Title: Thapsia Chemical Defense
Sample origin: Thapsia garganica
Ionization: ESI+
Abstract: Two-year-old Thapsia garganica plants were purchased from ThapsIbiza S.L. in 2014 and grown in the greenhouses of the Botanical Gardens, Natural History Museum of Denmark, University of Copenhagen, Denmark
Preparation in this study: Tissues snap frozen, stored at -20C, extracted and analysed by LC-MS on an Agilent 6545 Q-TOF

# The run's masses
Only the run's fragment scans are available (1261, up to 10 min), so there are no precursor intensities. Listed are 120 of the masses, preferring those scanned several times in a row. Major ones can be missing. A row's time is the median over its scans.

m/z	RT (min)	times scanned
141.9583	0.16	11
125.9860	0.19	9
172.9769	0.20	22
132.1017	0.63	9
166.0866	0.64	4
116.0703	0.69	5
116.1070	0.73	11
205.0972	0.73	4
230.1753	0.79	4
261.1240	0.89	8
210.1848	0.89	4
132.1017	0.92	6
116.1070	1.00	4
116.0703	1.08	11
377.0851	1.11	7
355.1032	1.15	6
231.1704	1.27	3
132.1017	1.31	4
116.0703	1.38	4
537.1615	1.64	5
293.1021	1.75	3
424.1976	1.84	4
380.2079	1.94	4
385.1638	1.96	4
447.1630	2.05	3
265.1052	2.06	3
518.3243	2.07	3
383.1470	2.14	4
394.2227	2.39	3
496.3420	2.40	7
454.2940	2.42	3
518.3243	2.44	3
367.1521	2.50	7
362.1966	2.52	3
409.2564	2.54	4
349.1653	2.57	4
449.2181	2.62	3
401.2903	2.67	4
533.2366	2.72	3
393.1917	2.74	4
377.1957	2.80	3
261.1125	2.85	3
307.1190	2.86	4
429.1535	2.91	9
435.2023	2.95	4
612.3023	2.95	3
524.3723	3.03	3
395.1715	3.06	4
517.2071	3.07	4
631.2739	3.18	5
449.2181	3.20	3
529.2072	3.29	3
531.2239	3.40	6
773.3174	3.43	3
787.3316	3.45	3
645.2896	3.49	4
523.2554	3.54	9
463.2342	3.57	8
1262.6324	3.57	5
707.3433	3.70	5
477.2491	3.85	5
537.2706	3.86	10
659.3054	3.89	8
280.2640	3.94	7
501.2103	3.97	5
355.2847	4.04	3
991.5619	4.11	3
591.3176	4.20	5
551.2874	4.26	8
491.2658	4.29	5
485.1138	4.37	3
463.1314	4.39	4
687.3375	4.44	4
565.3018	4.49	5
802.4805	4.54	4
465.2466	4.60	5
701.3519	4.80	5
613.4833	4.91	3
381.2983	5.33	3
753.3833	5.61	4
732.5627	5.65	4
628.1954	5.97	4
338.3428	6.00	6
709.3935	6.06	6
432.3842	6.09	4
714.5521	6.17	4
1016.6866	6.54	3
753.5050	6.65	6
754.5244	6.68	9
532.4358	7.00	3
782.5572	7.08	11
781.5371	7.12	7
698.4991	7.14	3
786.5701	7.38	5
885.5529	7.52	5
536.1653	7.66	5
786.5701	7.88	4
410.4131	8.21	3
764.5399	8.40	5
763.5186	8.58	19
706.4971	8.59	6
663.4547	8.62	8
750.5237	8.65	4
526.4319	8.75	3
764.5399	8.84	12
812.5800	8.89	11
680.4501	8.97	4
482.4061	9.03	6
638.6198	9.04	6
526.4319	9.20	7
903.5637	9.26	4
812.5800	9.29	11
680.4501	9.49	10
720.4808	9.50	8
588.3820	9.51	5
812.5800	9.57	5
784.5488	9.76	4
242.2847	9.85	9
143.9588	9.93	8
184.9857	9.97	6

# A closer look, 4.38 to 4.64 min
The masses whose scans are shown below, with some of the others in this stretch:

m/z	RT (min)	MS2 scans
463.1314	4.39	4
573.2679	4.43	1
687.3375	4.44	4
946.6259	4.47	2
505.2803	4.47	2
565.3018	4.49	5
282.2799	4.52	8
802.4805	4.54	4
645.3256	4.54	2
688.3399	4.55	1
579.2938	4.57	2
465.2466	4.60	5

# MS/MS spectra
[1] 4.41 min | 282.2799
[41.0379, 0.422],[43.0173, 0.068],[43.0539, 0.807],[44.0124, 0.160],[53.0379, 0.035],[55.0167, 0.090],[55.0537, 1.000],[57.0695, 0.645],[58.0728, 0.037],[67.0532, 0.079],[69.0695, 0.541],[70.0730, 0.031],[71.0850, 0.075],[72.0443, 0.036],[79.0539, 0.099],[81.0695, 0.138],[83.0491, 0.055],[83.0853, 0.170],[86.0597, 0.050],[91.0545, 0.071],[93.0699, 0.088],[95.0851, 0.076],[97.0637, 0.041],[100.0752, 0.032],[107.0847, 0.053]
Fragment formulas: 83.0853 C6H11+, 69.0695 C5H9+, 57.0695 C4H9+, 55.0537 C4H7+, 43.0539 C3H7+, 41.0379 C3H5+. Ion C18H36NO+, likely [M+H]+ of C18H35NO; structure open. (p = 0.96)

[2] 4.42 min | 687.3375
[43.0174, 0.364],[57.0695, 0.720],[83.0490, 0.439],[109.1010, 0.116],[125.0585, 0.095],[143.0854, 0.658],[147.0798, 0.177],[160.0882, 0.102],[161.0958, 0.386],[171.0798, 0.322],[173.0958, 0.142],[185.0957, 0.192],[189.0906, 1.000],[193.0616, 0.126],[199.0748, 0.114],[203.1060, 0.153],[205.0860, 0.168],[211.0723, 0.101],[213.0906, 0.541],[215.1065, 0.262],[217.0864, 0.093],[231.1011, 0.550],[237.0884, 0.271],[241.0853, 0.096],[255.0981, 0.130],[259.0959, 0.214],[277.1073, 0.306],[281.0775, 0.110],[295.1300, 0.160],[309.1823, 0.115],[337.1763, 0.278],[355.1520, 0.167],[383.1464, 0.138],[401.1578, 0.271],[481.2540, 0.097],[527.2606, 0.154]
Best ion formula, uncertain: C35H52NaO12+. This scan alone may not settle the call. (p = 0.78)

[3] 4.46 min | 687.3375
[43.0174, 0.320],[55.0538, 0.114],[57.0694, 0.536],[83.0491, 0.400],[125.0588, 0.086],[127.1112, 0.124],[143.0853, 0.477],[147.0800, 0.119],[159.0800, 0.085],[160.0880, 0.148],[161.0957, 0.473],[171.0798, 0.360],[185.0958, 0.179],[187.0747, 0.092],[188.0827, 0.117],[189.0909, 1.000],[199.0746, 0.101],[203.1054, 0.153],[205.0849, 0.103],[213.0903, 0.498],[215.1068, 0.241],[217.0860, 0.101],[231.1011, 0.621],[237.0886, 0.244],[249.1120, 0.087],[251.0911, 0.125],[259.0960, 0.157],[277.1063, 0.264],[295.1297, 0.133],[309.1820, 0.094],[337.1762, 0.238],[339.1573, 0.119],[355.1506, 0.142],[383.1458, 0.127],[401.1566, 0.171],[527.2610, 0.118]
Best ion formula, uncertain: C35H52NaO12+. This scan alone may not settle the call. (p = 0.75)

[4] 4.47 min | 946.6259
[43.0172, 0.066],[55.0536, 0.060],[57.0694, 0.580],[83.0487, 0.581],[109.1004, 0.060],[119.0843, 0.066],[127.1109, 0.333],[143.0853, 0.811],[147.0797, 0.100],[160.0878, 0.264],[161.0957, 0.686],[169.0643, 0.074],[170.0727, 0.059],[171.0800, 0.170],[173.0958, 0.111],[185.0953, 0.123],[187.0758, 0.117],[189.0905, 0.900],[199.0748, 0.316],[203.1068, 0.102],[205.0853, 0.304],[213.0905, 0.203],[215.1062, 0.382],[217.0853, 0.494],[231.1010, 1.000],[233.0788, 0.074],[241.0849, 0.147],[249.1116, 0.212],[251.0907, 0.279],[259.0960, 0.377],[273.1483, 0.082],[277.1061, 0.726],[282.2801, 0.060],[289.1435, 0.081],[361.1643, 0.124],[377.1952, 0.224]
Low-mass fragments fit 143.0853 C11H11+, 109.1004 C8H13+, 57.0694 C4H9+, 55.0536 C4H7+, 43.0172 C2H3O+. Formula: undetermined. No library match.

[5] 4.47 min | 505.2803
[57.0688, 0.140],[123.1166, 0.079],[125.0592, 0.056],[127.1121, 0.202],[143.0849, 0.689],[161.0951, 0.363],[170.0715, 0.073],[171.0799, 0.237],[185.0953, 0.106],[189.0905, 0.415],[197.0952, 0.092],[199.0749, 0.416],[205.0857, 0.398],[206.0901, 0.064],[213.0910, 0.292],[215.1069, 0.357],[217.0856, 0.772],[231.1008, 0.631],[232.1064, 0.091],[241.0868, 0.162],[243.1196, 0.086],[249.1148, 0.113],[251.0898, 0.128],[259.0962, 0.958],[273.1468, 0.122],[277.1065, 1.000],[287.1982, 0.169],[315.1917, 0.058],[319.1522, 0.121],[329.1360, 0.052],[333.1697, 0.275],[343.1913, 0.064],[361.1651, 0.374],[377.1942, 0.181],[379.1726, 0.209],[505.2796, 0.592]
Fragment formulas: 277.1065 C15H17O5+, 259.0962 C15H15O4+, 217.0856 C13H13O3+. Ion C28H41O8+, likely [M+H]+ of C28H40O8; structure open. (p = 0.83)

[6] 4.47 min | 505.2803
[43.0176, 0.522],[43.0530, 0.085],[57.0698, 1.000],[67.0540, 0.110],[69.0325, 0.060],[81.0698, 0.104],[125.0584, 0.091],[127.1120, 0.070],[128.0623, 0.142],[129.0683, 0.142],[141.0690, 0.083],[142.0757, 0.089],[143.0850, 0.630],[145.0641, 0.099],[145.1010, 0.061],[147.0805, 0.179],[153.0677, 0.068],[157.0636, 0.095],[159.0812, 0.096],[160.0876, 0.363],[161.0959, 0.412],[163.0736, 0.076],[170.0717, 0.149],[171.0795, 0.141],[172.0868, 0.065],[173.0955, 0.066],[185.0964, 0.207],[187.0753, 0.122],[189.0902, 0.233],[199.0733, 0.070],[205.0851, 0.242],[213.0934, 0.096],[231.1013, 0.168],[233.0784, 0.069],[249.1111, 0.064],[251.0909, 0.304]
Fragments: 143.0850 C11H11+, 57.0698 C4H9+, 43.0176 C2H3O+. The ion is C28H41O8+. (p = 0.99)

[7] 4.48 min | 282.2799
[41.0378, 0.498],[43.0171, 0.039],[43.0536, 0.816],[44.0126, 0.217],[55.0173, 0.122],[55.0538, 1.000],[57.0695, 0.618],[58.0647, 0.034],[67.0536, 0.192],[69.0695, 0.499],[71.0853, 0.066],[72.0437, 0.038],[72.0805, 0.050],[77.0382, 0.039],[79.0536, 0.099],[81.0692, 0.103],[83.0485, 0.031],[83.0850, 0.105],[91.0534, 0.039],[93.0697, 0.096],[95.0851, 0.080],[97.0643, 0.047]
Peaks explained: 55.0538 C4H7+, 43.0536 C3H7+. Ion C18H36NO+, likely [M+H]+ of C18H35NO; structure open. (p = 0.96)

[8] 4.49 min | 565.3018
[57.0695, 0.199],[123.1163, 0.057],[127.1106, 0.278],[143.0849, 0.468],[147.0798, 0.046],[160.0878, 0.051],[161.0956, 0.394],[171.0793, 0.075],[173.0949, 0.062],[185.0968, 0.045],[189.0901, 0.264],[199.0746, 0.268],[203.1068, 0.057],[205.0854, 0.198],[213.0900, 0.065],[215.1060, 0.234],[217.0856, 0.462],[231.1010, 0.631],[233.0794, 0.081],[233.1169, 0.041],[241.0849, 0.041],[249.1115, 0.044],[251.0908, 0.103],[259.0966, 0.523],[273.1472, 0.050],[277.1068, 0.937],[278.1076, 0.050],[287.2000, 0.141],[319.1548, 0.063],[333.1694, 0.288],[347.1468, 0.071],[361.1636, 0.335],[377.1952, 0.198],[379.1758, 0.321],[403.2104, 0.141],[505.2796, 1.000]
Fragment formulas: 505.2796 C28H41O8+, 277.1068 C15H17O5+, 231.1010 C14H15O3+. Ion C30H45O10+, likely [M+H]+ of C30H44O10; structure open. (p = 0.97)

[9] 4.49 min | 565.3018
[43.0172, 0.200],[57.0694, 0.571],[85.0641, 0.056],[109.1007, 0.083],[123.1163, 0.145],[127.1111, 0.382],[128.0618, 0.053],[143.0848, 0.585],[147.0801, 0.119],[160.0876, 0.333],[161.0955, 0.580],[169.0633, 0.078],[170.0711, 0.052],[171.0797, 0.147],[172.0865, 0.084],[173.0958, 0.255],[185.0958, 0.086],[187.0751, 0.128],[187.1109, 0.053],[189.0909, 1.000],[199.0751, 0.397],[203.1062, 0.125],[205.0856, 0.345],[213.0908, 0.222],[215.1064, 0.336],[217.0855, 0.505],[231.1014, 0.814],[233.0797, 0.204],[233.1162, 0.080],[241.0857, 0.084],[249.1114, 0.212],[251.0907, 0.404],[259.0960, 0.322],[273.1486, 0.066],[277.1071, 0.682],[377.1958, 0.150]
Fragment formulas: 277.1071 C15H17O5+, 231.1014 C14H15O3+, 189.0909 C12H13O2+, 161.0955 C11H13O+, 143.0848 C11H11+, 57.0694 C4H9+. Ion C30H45O10+, likely [M+H]+ of C30H44O10; structure open. (p = 0.98).
Possible structures for C30H44O10 [M+H]+ (probability): CC=C(C)C(=O)OC1C(C)=C2C(C1OC(=O)CCCCCCC)C(C)(OC(C)=O)CC(O)C1(O)C(C)C(=O)OC21 0.20 | none of these 0.80

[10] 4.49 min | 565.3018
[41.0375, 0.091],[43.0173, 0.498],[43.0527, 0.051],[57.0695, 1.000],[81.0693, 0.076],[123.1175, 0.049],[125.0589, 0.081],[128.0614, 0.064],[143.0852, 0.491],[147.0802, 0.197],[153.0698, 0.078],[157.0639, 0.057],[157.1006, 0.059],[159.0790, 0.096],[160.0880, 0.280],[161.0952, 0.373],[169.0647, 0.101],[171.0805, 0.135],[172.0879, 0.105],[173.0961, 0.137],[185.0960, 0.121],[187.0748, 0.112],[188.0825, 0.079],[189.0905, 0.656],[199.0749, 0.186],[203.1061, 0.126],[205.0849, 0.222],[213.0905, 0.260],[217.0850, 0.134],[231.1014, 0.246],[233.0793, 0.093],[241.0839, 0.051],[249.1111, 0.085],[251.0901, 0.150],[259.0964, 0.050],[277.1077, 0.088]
Fragments: 189.0905 C12H13O2+, 57.0695 C4H9+, 43.0173 C2H3O+. The ion is C30H45O10+. (p = 0.99)

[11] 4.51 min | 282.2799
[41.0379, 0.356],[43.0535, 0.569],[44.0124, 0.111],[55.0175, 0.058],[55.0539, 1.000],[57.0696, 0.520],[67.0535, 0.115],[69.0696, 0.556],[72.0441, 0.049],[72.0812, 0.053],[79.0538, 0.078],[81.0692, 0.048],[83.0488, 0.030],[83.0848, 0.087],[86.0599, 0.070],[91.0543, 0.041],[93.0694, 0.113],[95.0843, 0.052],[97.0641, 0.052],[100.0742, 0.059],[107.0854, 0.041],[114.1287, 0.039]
Assigned ions: 69.0696 C5H9+, 67.0535 C5H7+, 57.0696 C4H9+, 55.0539 C4H7+, 43.0535 C3H7+, 41.0379 C3H5+. Ion C18H36NO+, likely [M+H]+ of C18H35NO; structure open. (p = 0.96)

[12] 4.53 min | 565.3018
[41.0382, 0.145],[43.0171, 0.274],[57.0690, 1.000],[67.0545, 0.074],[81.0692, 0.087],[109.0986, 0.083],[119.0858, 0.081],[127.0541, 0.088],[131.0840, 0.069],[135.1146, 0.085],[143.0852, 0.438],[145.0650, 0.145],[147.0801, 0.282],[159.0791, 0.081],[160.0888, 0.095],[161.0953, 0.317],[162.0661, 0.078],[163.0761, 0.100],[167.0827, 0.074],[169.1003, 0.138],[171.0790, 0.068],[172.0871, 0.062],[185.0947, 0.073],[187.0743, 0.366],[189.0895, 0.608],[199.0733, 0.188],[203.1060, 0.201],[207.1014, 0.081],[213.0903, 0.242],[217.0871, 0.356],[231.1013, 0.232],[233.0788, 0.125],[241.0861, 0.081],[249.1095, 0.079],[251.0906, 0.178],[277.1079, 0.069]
Fragments: 189.0895 C12H13O2+, 143.0852 C11H11+, 57.0690 C4H9+. Ion C30H45O10+, likely [M+H]+ of C30H44O10; structure open. (p = 0.94).
Possible structures for C30H44O10 [M+H]+ (probability): CC=C(C)C(=O)OC1C(C)=C2C(C1OC(=O)CCCCCCC)C(C)(OC(C)=O)CC(O)C1(O)C(C)C(=O)OC21 0.19 | none of these 0.81

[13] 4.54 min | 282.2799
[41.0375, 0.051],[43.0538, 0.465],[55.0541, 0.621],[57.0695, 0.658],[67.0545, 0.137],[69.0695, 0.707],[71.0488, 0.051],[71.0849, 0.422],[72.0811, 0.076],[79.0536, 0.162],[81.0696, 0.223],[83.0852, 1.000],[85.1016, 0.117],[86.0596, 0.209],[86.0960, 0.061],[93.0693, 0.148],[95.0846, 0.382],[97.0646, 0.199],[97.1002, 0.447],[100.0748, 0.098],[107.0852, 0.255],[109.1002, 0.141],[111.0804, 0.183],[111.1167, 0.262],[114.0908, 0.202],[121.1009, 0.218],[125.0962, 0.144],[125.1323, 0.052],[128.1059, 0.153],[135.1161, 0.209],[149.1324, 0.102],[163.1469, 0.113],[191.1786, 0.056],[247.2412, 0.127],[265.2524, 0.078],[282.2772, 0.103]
Assigned ions: 83.0852 C6H11+, 69.0695 C5H9+. Lipid FA 18:1 amide (C18H35NO, [M+H]+), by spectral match.

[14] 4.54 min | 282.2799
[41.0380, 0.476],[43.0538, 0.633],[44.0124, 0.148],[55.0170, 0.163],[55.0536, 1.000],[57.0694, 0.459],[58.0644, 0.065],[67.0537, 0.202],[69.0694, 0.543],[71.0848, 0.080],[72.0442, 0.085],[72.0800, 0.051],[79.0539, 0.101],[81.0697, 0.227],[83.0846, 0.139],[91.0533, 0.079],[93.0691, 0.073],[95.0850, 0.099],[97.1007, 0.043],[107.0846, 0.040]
Fragment formulas: 69.0694 C5H9+, 55.0536 C4H7+, 43.0538 C3H7+, 41.0380 C3H5+. Ion C18H36NO+, likely [M+H]+ of C18H35NO; structure open. (p = 0.96)

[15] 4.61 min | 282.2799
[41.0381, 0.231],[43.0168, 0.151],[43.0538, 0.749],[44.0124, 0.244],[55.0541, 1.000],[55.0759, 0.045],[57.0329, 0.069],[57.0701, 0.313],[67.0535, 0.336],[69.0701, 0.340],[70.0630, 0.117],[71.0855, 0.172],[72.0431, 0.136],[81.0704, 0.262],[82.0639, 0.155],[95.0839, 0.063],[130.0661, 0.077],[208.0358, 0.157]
Fragment formulas: 81.0704 C6H9+, 69.0701 C5H9+, 67.0535 C5H7+, 57.0701 C4H9+, 55.0541 C4H7+, 43.0538 C3H7+. Ion C18H36NO+, likely [M+H]+ of C18H35NO; structure open. (p = 0.92)

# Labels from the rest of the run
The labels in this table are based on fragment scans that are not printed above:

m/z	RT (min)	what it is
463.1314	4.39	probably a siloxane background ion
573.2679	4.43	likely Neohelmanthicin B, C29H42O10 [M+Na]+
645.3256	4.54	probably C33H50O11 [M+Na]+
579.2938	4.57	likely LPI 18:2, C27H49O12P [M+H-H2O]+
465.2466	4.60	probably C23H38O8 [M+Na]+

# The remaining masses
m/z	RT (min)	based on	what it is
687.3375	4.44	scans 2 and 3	tentatively C35H52NaO12+
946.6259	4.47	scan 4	unlabelled
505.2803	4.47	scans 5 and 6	probably C28H40O8 [M+H]+
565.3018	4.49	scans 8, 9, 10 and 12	probably C30H44O10 [M+H]+
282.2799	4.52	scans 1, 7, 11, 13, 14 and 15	putatively FA 18:1 amide, C18H35NO [M+H]+, usually a lab contaminant
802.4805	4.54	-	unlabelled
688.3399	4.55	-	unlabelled